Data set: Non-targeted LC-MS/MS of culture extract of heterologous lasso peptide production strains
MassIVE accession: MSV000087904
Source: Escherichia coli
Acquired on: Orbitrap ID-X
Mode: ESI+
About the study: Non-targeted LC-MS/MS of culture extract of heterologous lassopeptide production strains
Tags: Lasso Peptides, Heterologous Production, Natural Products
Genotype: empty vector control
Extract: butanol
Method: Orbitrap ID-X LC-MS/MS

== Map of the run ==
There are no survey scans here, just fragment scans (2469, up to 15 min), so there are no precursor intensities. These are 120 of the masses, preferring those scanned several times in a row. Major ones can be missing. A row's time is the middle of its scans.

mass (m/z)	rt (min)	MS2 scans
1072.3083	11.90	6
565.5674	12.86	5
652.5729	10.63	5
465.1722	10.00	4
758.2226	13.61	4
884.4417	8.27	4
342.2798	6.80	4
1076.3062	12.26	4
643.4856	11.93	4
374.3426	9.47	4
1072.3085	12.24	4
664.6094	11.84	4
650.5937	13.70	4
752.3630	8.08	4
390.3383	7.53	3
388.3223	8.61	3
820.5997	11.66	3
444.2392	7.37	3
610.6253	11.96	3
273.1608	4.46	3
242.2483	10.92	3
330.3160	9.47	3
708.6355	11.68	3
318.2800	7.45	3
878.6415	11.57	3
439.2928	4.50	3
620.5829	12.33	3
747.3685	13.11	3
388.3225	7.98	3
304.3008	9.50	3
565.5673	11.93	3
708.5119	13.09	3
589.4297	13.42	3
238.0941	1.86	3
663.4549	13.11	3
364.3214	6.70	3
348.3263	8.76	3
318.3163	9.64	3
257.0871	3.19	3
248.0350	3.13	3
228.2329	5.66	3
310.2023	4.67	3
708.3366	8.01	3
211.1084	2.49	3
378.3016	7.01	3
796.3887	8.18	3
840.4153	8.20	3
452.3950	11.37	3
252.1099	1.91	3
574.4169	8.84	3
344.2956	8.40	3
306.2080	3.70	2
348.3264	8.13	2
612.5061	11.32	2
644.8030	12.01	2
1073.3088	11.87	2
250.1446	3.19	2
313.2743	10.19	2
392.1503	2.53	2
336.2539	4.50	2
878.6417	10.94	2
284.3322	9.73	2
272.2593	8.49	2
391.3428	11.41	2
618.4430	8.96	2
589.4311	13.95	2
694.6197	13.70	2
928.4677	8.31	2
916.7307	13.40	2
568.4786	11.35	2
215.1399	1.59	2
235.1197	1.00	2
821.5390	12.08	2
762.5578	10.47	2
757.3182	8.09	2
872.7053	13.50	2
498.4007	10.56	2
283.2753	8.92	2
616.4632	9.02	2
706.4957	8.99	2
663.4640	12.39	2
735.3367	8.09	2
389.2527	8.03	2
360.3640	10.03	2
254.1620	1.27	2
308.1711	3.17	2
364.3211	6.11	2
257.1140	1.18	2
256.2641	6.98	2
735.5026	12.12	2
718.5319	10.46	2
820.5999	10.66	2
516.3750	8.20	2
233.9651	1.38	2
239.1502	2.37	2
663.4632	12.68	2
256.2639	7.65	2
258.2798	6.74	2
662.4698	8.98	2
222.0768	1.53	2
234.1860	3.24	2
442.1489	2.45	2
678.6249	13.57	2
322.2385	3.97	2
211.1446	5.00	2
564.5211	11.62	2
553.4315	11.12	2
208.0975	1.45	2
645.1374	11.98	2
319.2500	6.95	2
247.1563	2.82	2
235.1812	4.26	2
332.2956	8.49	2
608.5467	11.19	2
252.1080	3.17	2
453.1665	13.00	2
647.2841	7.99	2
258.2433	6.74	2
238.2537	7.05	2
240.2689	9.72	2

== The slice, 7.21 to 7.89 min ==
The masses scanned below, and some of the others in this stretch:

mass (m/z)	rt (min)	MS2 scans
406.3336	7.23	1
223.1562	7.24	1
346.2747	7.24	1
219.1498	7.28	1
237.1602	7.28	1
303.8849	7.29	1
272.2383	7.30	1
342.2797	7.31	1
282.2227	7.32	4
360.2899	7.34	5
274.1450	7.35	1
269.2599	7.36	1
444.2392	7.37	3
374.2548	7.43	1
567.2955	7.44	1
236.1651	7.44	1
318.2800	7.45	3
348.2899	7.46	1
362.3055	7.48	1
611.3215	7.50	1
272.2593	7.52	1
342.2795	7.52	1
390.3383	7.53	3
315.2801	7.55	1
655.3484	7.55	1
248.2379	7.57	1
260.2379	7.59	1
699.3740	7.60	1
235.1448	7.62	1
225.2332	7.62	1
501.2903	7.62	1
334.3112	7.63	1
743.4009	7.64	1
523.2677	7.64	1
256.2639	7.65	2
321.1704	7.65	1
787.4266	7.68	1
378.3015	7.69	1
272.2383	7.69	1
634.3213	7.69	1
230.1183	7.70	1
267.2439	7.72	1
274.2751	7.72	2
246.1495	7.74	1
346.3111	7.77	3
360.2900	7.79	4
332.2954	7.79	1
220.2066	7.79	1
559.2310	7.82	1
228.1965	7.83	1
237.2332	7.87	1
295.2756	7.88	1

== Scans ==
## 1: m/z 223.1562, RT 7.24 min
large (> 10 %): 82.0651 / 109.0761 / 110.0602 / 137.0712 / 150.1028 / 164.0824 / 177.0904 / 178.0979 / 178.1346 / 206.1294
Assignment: Ion formula probably C11H19N4O+. Confidence 0.64.
Peak formulas, by exact mass: 82.0651: C5H8N+; 109.0761: C6H9N2+; 110.0602: C6H8NO+; 137.0712: C7H9N2O+; 150.1028: C8H12N3+; 164.0824: C8H10N3O+; 177.0904: C9H11N3O+•; 178.0979: C9H12N3O+; 178.1346: C10H16N3+; 206.1294: C11H16N3O+

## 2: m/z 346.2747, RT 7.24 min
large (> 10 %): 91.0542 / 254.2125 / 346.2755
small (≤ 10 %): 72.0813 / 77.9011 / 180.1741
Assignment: The ion is C22H36NO2+. Confidence 0.99.
Peak formulas, by exact mass: 91.0542: C7H7+; 346.2755: precursor

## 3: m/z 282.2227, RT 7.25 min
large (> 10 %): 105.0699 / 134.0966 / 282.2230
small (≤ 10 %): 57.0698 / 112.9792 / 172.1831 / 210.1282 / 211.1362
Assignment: Ion C20H28N+, likely [M+H]+ of C20H27N; structure open. Confidence 0.91.
Ranked candidates for C20H27N [M+H]+: DBDPA, CC(C)(C)c1ccc(Nc2ccc(C(C)(C)C)cc2)cc1 49%; not listed 51%
Peak formulas, by exact mass: 57.0698: C4H9+; 105.0699: C8H9+; 134.0966: C9H12N+; 210.1282: C15H16N+; 282.2230: precursor

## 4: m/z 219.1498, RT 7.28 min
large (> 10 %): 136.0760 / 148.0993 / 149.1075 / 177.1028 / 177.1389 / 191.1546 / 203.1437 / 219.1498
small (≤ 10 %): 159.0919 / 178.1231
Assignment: Ion C13H19N2O+, likely [M+H]+ of C13H18N2O; structure open. Confidence 0.73.
Ranked candidates for C13H18N2O [M+H]+: 2-methyl-N-[4-(propan-2-ylamino)phenyl]-2-propenamide, C=C(C)C(=O)Nc1ccc(NC(C)C)cc1 28%; not listed 72%
Peak formulas, by exact mass: 136.0760: C8H10NO+; 148.0993: C9H12N2+•; 149.1075: C9H13N2+; 159.0919: C10H11N2+; 177.1028: C10H13N2O+; 177.1389: C11H17N2+; 178.1231: C11H16NO+; 191.1546: C12H19N2+; 219.1498: precursor

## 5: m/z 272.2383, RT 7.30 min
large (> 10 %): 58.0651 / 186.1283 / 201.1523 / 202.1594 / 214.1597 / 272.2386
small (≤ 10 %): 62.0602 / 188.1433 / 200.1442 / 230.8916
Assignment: Formula candidates: C19H30N+ 0.86. If C19H30N+: peaks explained: 214.1597 C15H20N+, 202.1594 C14H20N+, 200.1442 C14H18N+, 188.1433 C13H18N+, 186.1283 C13H16N+, 58.0651 C3H8N+. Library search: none.

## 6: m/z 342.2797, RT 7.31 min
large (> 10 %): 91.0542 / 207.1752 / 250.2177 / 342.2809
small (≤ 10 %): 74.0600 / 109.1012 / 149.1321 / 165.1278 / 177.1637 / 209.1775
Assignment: The ion is C23H36NO+. Confidence 1.00.
Peak formulas, by exact mass: 74.0600: C3H8NO+; 91.0542: C7H7+; 109.1012: C8H13+; 165.1278: C11H17O+; 207.1752: C14H23O+; 342.2809: precursor

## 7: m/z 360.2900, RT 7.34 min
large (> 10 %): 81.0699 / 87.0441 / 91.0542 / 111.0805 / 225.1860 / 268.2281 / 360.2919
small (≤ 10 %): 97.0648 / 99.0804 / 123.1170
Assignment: The ion is C23H38NO2+. Confidence 0.95. Class: Benzene and substituted derivatives.
Peak formulas, by exact mass: 81.0699: C6H9+; 87.0441: C4H7O2+; 91.0542: C7H7+; 97.0648: C6H9O+; 99.0804: C6H11O+; 111.0805: C7H11O+; 123.1170: C9H15+; 360.2919: precursor

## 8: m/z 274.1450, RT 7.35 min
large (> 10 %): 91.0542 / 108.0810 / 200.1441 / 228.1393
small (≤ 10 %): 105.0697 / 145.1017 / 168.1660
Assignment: The ion is C16H20NO3+.

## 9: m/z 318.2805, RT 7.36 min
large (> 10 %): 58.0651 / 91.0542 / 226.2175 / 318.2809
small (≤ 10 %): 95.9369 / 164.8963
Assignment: Ion C21H36NO+, likely [M]+ of C21H36NO; structure open. Confidence 0.94. Class: Benzene and substituted derivatives.
Ranked candidates for C21H36NO [M]+: CC(=O)CCCCCCCCCC[N+](C)(C)Cc1ccccc1 (in silico) 23%; not listed 77%
Peak formulas, by exact mass: 58.0651: C3H8N+; 91.0542: C7H7+; 318.2809: precursor

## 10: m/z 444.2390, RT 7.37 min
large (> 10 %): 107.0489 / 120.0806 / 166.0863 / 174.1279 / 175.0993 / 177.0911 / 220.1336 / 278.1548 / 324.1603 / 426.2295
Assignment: The ion is C25H34NO6+. Confidence 0.97. Class: Carboxylic acids and derivatives.
Peak formulas, by exact mass: 107.0489: C7H7O+; 120.0806: C8H10N+; 166.0863: C9H12NO2+; 174.1279: C12H16N+; 175.0993: C11H13NO+•; 177.0911: C11H13O2+; 220.1336: C13H18NO2+; 278.1548: C19H20NO+; 324.1603: C20H22NO3+

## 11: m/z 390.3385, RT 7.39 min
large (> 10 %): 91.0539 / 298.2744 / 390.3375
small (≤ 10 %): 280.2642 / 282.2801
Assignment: The ion is C25H44NO2+. Confidence 0.98.
Ranked candidates for C25H44NO2 [M]+: benzyl-bis(2-hydroxyethyl)-[(E)-tetradec-1-enyl]azanium, CCCCCCCCCCCCC=C[N+](CCO)(CCO)Cc1ccccc1 16%; C[N+](C)(CCCCCCCCCCCCCCCC(=O)O)Cc1ccccc1 (in silico) 14%; not listed 70%
Peak formulas, by exact mass: 91.0539: C7H7+; 282.2801: C18H36NO+; 298.2744: C18H36NO2+; 390.3375: precursor

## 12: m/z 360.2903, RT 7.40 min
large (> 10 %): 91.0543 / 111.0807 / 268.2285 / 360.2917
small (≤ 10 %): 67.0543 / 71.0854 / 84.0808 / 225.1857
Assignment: The ion is C23H38NO2+. Confidence 1.00. Class: Benzene and substituted derivatives.
Peak formulas, by exact mass: 91.0543: C7H7+; 111.0807: C7H11O+; 360.2917: precursor

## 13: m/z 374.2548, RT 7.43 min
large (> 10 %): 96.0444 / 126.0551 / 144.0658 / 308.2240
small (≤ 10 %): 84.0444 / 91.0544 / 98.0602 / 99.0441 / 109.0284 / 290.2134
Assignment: The ion is C19H36NO6+. Confidence 0.93.
Peak formulas, by exact mass: 84.0444: C4H6NO+; 96.0444: C5H6NO+; 98.0602: C5H8NO+; 99.0441: C5H7O2+; 126.0551: C6H8NO2+; 144.0658: C6H10NO3+

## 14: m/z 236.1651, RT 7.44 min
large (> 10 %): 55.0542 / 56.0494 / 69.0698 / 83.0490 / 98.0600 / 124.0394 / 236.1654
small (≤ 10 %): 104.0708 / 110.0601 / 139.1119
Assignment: The ion is C14H22NO2+. Confidence 0.97.
Ranked candidates for C14H21NO2 [M+H]+: 5-hexyl-1,2,5,6-tetrahydroindolizine-3,7-dione, CCCCCCC1CC(=O)C=C2CCC(=O)N21 6%; CCCCCCC1CC(=O)C2=C(NCC=C2)O1 (in silico) 4%; not listed 90%
Peak formulas, by exact mass: 55.0542: C4H7+; 56.0494: C3H6N+; 69.0698: C5H9+; 83.0490: C5H7O+; 98.0600: C5H8NO+; 104.0708: C4H10NO2+; 110.0601: C6H8NO+; 124.0394: C6H6NO2+; 139.1119: C9H15O+; 236.1654: precursor

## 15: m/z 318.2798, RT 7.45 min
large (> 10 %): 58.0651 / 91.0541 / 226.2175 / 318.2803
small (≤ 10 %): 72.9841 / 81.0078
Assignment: Ion C21H36NO+, likely [M]+ of C21H36NO; structure open. Confidence 0.94. Class: Benzene and substituted derivatives.
Ranked candidates for C21H36NO [M]+: CC(=O)CCCCCCCCCC[N+](C)(C)Cc1ccccc1 (in silico) 23%; not listed 77%
Peak formulas, by exact mass: 58.0651: C3H8N+; 91.0541: C7H7+; 318.2803: precursor

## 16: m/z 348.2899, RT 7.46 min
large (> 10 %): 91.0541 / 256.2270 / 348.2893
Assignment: Ion C22H38NO2+, likely [M]+ of C22H38NO2; structure open. Confidence 0.97. Class: Benzene and substituted derivatives.
Ranked candidates for C22H38NO2 [M]+: C[N+](C)(CCCCCCCCCCCCC(=O)O)Cc1ccccc1 (in silico) 16%; Benzyl-(1-methoxycarbonyl-undecyl)-dimethyl-ammonium, CCCCCCCCCCC(C(=O)OC)[N+](C)(C)Cc1ccccc1 7%; not listed 77%
Peak formulas, by exact mass: 91.0541: C7H7+; 256.2270: C15H30NO2+; 348.2893: precursor

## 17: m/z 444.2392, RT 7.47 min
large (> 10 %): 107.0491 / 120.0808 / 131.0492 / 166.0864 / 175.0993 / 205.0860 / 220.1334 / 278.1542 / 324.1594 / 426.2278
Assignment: The ion is C25H34NO6+. Confidence 0.97. Class: Carboxylic acids and derivatives.
Peak formulas, by exact mass: 107.0491: C7H7O+; 120.0808: C8H10N+; 131.0492: C9H7O+; 166.0864: C9H12NO2+; 175.0993: C11H13NO+•; 205.0860: C12H13O3+; 220.1334: C13H18NO2+; 278.1542: C19H20NO+; 324.1594: C20H22NO3+; 426.2278: C25H32NO5+

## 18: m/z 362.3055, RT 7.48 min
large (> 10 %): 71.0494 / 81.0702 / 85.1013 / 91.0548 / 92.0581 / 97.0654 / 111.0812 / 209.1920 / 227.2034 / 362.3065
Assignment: The ion is C23H40NO2+. Confidence 1.00. Class: Benzene and substituted derivatives.
Peak formulas, by exact mass: 71.0494: C4H7O+; 81.0702: C6H9+; 85.1013: C6H13+; 91.0548: C7H7+; 97.0654: C6H9O+; 111.0812: C7H11O+; 362.3065: precursor

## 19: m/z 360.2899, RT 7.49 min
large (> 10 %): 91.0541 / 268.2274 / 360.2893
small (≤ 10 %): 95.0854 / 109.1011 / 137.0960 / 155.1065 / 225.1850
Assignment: The ion is C23H38NO2+. Confidence 1.00. Class: Benzene and substituted derivatives.
Peak formulas, by exact mass: 91.0541: C7H7+; 95.0854: C7H11+; 109.1011: C8H13+; 155.1065: C9H15O2+; 268.2274: C16H30NO2+; 360.2893: precursor

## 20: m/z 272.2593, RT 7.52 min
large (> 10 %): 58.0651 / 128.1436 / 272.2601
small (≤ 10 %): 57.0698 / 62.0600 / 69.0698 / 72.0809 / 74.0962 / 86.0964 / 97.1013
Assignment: Ion C16H34NO2+, likely [M+H]+ of C16H33NO2; structure open. Confidence 0.86.
Peak formulas, by exact mass: 57.0698: C4H9+; 58.0651: C3H8N+; 62.0600: C2H8NO+; 74.0962: C4H12N+; 97.1013: C7H13+; 128.1436: C8H18N+; 272.2601: precursor

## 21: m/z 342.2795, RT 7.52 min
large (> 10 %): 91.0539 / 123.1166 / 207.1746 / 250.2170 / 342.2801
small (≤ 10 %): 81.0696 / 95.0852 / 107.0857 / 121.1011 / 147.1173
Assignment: The ion is C23H36NO+. Confidence 0.98.
Peak formulas, by exact mass: 81.0696: C6H9+; 91.0539: C7H7+; 123.1166: C9H15+; 207.1746: C14H23O+; 250.2170: C16H28NO+; 342.2801: precursor

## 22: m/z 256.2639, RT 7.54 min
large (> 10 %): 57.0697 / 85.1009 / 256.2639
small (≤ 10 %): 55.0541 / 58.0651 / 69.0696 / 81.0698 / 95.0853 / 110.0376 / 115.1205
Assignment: The ion is C16H34NO+. Confidence 1.00.
Peak formulas, by exact mass: 55.0541: C4H7+; 57.0697: C4H9+; 58.0651: C3H8N+; 69.0696: C5H9+; 81.0698: C6H9+; 85.1009: C6H13+; 95.0853: C7H11+; 256.2639: precursor

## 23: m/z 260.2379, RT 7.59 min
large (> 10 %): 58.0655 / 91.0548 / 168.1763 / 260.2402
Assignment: The ion is C18H30N+. Confidence 1.00.
Peak formulas, by exact mass: 58.0655: C3H8N+; 91.0548: C7H7+; 260.2402: precursor

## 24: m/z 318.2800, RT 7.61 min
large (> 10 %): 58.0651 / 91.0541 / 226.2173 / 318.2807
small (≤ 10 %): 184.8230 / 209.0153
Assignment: The ion is C21H36NO+. Confidence 1.00. Class: Benzene and substituted derivatives.
Peak formulas, by exact mass: 58.0651: C3H8N+; 91.0541: C7H7+; 226.2173: C14H28NO+; 318.2807: precursor

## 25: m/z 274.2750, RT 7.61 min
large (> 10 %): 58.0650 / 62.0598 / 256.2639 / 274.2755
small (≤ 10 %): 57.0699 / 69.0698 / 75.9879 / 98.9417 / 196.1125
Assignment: Ion C16H36NO2+, likely [M+H]+ of C16H35NO2; structure open. Confidence 0.83.
Ranked candidates for C16H35NO2 [M+H]+: 2-hydroxy-N,N-dimethyltetradecan-1-amine oxide, CCCCCCCCCCCCC(O)C[N+](C)(C)[O-] 10%; 14-hydroxy-N,N-dimethyltetradecan-1-amine oxide, C[N+](C)([O-])CCCCCCCCCCCCCCO 10%; not listed 80%
Peak formulas, by exact mass: 57.0699: C4H9+; 58.0650: C3H8N+; 62.0598: C2H8NO+; 69.0698: C5H9+; 256.2639: C16H34NO+; 274.2755: precursor

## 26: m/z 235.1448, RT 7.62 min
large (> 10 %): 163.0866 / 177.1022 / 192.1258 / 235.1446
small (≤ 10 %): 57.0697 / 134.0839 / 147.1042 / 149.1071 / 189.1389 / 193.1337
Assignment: Ion C13H19N2O2+, likely [M+H]+ of C13H18N2O2; structure open. Confidence 0.85.
Peak formulas, by exact mass: 163.0866: C9H11N2O+; 177.1022: C10H13N2O+; 189.1389: C12H17N2+; 192.1258: C11H16N2O+•; 193.1337: C11H17N2O+; 235.1446: precursor

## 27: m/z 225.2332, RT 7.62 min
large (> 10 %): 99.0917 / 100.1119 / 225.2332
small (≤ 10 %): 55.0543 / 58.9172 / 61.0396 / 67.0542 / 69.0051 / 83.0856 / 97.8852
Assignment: The ion is C14H29N2+. Confidence 0.96.
Peak formulas, by exact mass: 55.0543: C4H7+; 67.0542: C5H7+; 83.0856: C6H11+; 99.0917: C5H11N2+; 100.1119: C6H14N+; 225.2332: precursor

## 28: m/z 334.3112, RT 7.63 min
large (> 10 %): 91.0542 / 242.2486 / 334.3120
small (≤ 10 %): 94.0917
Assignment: The ion is C22H40NO+. Confidence 1.00. Class: Benzene and substituted derivatives.
Peak formulas, by exact mass: 91.0542: C7H7+; 242.2486: C15H32NO+; 334.3120: precursor

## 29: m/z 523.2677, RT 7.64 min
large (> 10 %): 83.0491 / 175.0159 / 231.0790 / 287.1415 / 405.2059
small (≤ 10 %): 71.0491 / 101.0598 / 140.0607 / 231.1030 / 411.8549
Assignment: Low-mass fragments fit 101.0598 C5H9O2+, 83.0491 C5H7O+, 71.0491 C4H7O+. Formula: undetermined. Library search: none.

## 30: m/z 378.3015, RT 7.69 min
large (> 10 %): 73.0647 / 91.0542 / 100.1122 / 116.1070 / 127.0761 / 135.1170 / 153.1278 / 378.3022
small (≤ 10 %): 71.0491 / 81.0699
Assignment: The ion is C23H40NO3+. Confidence 1.00.
Peak formulas, by exact mass: 71.0491: C4H7O+; 73.0647: C4H9O+; 81.0699: C6H9+; 91.0542: C7H7+; 100.1122: C6H14N+; 116.1070: C6H14NO+; 127.0761: C7H11O2+; 135.1170: C10H15+; 153.1278: C10H17O+; 378.3022: precursor

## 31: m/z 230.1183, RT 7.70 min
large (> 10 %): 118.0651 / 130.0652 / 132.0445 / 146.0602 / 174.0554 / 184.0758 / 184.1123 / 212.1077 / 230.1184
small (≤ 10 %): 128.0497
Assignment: The ion is C14H16NO2+. Confidence 1.00.
Peak formulas, by exact mass: 118.0651: C8H8N+; 128.0497: C9H6N+; 130.0652: C9H8N+; 132.0445: C8H6NO+; 146.0602: C9H8NO+; 174.0554: C10H8NO2+; 184.0758: C12H10NO+; 184.1123: C13H14N+; 212.1077: C14H14NO+; 230.1184: precursor

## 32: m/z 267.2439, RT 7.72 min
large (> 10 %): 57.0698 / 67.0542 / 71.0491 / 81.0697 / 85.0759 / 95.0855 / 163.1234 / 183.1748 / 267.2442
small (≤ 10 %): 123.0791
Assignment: Ion formula probably C16H31N2O+. Confidence 0.75.
Peak formulas, by exact mass: 57.0698: C4H9+; 67.0542: C5H7+; 71.0491: C4H7O+; 81.0697: C6H9+; 85.0759: C4H9N2+; 95.0855: C7H11+; 183.1748: C12H23O+; 267.2442: precursor

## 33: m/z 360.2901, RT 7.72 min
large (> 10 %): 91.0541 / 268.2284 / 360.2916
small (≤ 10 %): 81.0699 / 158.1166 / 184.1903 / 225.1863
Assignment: The ion is C23H38NO2+. Confidence 1.00. Class: Benzene and substituted derivatives.
Peak formulas, by exact mass: 81.0699: C6H9+; 91.0541: C7H7+; 360.2916: precursor

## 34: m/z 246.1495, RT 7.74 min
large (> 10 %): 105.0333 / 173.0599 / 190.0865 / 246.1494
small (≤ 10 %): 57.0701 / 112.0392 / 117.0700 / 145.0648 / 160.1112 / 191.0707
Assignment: Ion C15H20NO2+, likely [M+H]+ of C15H19NO2; structure open. Confidence 0.95.
Ranked candidates for C15H19NO2 [M+H]+: CC(C)(C)NC(=O)C1(C(=O)c2ccccc2)CC1 (in silico) 18%; not listed 82%
Peak formulas, by exact mass: 105.0333: C7H5O+; 112.0392: C5H6NO2+; 117.0700: C9H9+; 173.0599: C11H9O2+; 190.0865: C11H12NO2+; 246.1494: precursor

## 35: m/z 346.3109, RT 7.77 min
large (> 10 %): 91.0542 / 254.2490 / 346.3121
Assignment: Ion C23H40NO+, likely [M]+ of C23H40NO; structure open. Confidence 0.89. Class: Benzene and substituted derivatives.
Ranked candidates for C23H40NO [M]+: CC(=O)CCCCCCCCCCCC[N+](C)(C)Cc1ccccc1 6%; CCCCCCCCCCCC(=O)CC[N+](C)(C)Cc1ccccc1 (in silico) 4%; CCCCCCCCC(=O)CCCCC[N+](C)(C)Cc1ccccc1 (in silico) 3%; not listed 87%
Peak formulas, by exact mass: 91.0542: C7H7+; 346.3121: precursor

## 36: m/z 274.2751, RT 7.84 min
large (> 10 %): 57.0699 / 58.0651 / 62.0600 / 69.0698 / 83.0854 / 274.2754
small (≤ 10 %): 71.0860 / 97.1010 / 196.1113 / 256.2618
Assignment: Ion C16H36NO2+, likely [M+H]+ of C16H35NO2; structure open. Confidence 0.82.
Ranked candidates for C16H35NO2 [M+H]+: 2-hydroxy-N,N-dimethyltetradecan-1-amine oxide, CCCCCCCCCCCCC(O)C[N+](C)(C)[O-] 10%; 14-hydroxy-N,N-dimethyltetradecan-1-amine oxide, C[N+](C)([O-])CCCCCCCCCCCCCCO 10%; not listed 80%
Peak formulas, by exact mass: 57.0699: C4H9+; 58.0651: C3H8N+; 62.0600: C2H8NO+; 69.0698: C5H9+; 71.0860: C5H11+; 83.0854: C6H11+; 97.1010: C7H13+; 274.2754: precursor

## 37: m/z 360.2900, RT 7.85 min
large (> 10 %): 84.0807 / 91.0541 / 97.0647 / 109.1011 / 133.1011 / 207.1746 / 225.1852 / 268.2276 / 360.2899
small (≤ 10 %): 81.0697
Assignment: The ion is C23H38NO2+. Confidence 0.99. Class: Benzene and substituted derivatives.
Peak formulas, by exact mass: 81.0697: C6H9+; 84.0807: C5H10N+; 91.0541: C7H7+; 97.0647: C6H9O+; 109.1011: C8H13+; 133.1011: C10H13+; 207.1746: C14H23O+; 225.1852: C14H25O2+; 268.2276: C16H30NO2+; 360.2899: precursor

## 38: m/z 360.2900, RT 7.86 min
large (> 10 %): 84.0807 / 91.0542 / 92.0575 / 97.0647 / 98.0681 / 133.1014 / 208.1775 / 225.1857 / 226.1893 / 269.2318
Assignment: The ion is C23H38NO2+. A better scan would help confirm this. Confidence 0.97.
Peak formulas, by exact mass: 84.0807: C5H10N+; 91.0542: C7H7+; 97.0647: C6H9O+; 133.1014: C10H13+; 225.1857: C14H25O2+

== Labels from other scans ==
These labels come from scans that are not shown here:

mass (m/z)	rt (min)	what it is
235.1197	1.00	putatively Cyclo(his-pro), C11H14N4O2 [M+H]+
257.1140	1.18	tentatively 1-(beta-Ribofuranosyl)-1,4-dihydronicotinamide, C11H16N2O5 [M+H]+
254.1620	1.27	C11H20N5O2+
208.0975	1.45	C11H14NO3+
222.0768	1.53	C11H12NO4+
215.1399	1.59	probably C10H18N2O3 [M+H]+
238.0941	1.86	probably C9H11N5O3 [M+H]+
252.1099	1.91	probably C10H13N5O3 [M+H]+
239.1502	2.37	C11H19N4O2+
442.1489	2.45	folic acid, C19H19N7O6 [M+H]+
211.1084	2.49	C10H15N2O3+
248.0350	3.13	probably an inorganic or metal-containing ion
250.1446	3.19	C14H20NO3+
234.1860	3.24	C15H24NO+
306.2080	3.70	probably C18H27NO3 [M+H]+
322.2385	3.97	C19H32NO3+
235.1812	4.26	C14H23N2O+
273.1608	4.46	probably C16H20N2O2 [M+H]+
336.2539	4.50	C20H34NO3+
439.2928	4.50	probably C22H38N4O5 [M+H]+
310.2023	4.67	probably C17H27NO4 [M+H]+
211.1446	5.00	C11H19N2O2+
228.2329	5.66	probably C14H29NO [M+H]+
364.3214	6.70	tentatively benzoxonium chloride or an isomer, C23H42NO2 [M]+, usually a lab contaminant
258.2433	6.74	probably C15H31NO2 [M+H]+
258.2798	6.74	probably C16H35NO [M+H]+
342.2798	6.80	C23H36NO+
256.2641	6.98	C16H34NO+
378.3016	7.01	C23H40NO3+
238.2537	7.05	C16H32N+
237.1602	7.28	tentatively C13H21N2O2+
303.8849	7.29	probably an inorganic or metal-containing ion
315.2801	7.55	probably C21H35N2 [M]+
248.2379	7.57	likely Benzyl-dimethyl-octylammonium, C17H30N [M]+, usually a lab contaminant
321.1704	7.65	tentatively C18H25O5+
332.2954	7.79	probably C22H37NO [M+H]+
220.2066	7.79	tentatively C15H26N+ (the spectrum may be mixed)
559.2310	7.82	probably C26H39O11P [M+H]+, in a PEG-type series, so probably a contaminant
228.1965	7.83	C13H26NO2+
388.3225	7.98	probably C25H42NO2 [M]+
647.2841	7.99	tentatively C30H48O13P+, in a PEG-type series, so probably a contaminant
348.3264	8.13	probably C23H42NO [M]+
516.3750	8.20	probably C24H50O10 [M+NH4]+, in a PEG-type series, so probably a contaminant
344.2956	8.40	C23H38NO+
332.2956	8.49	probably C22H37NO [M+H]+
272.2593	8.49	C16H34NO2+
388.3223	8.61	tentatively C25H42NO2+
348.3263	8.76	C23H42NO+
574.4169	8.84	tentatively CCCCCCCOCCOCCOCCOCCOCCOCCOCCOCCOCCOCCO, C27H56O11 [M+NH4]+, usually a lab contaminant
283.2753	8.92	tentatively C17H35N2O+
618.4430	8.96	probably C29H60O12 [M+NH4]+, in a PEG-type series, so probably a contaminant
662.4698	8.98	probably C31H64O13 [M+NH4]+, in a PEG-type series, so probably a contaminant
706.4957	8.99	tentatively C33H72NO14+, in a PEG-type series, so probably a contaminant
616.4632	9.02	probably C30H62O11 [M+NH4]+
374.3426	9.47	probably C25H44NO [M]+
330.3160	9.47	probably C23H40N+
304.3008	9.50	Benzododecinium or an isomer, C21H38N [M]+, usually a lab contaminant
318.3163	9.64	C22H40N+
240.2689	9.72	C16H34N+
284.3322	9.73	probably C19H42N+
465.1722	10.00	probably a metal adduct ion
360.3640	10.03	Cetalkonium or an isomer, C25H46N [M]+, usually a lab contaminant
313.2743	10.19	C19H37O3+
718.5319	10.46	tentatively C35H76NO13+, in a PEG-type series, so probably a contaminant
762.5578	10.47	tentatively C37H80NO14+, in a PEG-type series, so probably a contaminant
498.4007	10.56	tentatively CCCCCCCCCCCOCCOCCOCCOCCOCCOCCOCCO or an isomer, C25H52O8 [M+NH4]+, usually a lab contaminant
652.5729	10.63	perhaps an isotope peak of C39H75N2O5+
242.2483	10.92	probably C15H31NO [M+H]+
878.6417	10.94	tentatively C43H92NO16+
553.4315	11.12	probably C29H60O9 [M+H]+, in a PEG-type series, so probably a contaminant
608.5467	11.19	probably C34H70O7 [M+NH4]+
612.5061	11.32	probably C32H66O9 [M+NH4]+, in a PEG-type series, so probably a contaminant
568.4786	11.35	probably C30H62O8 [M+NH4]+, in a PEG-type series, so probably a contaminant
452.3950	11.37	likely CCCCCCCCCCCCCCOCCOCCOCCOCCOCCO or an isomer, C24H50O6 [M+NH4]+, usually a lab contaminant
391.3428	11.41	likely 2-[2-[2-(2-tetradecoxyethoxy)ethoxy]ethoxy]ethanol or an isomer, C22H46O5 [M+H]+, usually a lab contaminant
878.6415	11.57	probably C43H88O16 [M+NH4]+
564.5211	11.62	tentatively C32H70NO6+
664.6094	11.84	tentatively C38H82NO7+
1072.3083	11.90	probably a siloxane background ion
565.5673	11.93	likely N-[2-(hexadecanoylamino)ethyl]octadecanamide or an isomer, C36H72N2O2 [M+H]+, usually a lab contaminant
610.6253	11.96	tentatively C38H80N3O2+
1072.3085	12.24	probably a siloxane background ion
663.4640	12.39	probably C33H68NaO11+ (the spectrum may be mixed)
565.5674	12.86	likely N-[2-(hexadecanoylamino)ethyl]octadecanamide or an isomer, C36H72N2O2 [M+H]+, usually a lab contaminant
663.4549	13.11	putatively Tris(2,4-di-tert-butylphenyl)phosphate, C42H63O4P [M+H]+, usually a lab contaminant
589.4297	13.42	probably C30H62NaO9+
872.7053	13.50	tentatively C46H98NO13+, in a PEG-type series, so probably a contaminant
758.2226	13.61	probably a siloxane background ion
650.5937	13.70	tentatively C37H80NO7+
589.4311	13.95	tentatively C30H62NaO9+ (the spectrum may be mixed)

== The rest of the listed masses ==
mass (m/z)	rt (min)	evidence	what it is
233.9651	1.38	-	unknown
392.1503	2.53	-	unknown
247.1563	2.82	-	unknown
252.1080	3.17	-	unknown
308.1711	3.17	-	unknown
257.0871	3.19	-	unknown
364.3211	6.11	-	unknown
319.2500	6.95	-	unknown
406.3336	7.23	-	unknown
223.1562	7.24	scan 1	tentatively C11H19N4O+
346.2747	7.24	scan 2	C22H36NO2+
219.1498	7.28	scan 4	probably C13H18N2O [M+H]+
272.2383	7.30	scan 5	unknown
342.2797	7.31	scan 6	C23H36NO+
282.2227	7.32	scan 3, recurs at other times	probably C20H27N [M+H]+ (perhaps background, or a peak's tail)
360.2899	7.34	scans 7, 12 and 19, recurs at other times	C23H38NO2+ (perhaps background, or a peak's tail)
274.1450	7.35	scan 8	probably C16H20NO3+
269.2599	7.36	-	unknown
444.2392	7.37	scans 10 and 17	C25H34NO6+
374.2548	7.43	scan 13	C19H36NO6+
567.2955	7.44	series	likely a PEG-type polymer or detergent, one of a series with steps of C2H4O
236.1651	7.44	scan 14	C14H22NO2+
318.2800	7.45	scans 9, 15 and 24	probably C21H36NO [M]+
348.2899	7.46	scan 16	probably C22H38NO2 [M]+
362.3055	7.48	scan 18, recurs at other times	C23H40NO2+ (perhaps background, or a peak's tail)
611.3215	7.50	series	likely a PEG-type polymer or detergent, one of a series with steps of C2H4O
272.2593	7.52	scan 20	probably C16H33NO2 [M+H]+
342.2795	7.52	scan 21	C23H36NO+
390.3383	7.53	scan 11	C25H44NO2+
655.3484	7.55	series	likely a PEG-type polymer or detergent, one of a series with steps of C2H4O
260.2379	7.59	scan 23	C18H30N+
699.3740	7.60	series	likely a PEG-type polymer or detergent, one of a series with steps of C2H4O
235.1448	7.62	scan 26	probably C13H18N2O2 [M+H]+
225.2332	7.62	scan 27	C14H29N2+
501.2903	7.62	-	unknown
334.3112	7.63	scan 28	C22H40NO+
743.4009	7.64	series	likely a PEG-type polymer or detergent, one of a series with steps of C2H4O
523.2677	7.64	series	likely a PEG-type polymer or detergent, one of a series with steps of C2H4O
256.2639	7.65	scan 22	C16H34NO+
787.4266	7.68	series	likely a PEG-type polymer or detergent, one of a series with steps of C2H4O
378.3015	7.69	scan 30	C23H40NO3+
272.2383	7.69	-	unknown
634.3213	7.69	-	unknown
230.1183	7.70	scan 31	C14H16NO2+
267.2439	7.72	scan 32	tentatively C16H31N2O+
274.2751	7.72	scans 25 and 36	probably C16H35NO2 [M+H]+
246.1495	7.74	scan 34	probably C15H19NO2 [M+H]+
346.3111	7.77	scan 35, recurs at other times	probably C23H40NO [M]+ (perhaps background, or a peak's tail)
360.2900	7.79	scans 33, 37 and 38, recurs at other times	C23H38NO2+ (perhaps background, or a peak's tail)
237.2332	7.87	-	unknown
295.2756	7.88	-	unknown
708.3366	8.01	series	likely a PEG-type polymer or detergent, one of a series with steps of C2H4O
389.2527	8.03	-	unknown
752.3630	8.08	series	likely a PEG-type polymer or detergent, one of a series with steps of C2H4O
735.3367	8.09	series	likely a PEG-type polymer or detergent, one of a series with steps of C2H4O
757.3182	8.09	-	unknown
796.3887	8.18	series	likely a PEG-type polymer or detergent, one of a series with steps of C2H4O
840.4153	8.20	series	likely a PEG-type polymer or detergent, one of a series with steps of C2H4O
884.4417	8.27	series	likely a PEG-type polymer or detergent, one of a series with steps of C2H4O
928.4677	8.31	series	likely a PEG-type polymer or detergent, one of a series with steps of C2H4O
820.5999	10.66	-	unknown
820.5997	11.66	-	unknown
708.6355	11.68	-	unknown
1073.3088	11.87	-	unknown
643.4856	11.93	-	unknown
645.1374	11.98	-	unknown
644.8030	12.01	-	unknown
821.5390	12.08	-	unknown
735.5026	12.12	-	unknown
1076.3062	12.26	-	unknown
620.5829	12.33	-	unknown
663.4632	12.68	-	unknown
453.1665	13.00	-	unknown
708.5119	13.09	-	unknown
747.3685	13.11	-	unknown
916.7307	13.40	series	likely a PEG-type polymer or detergent, one of a series with steps of C2H4O
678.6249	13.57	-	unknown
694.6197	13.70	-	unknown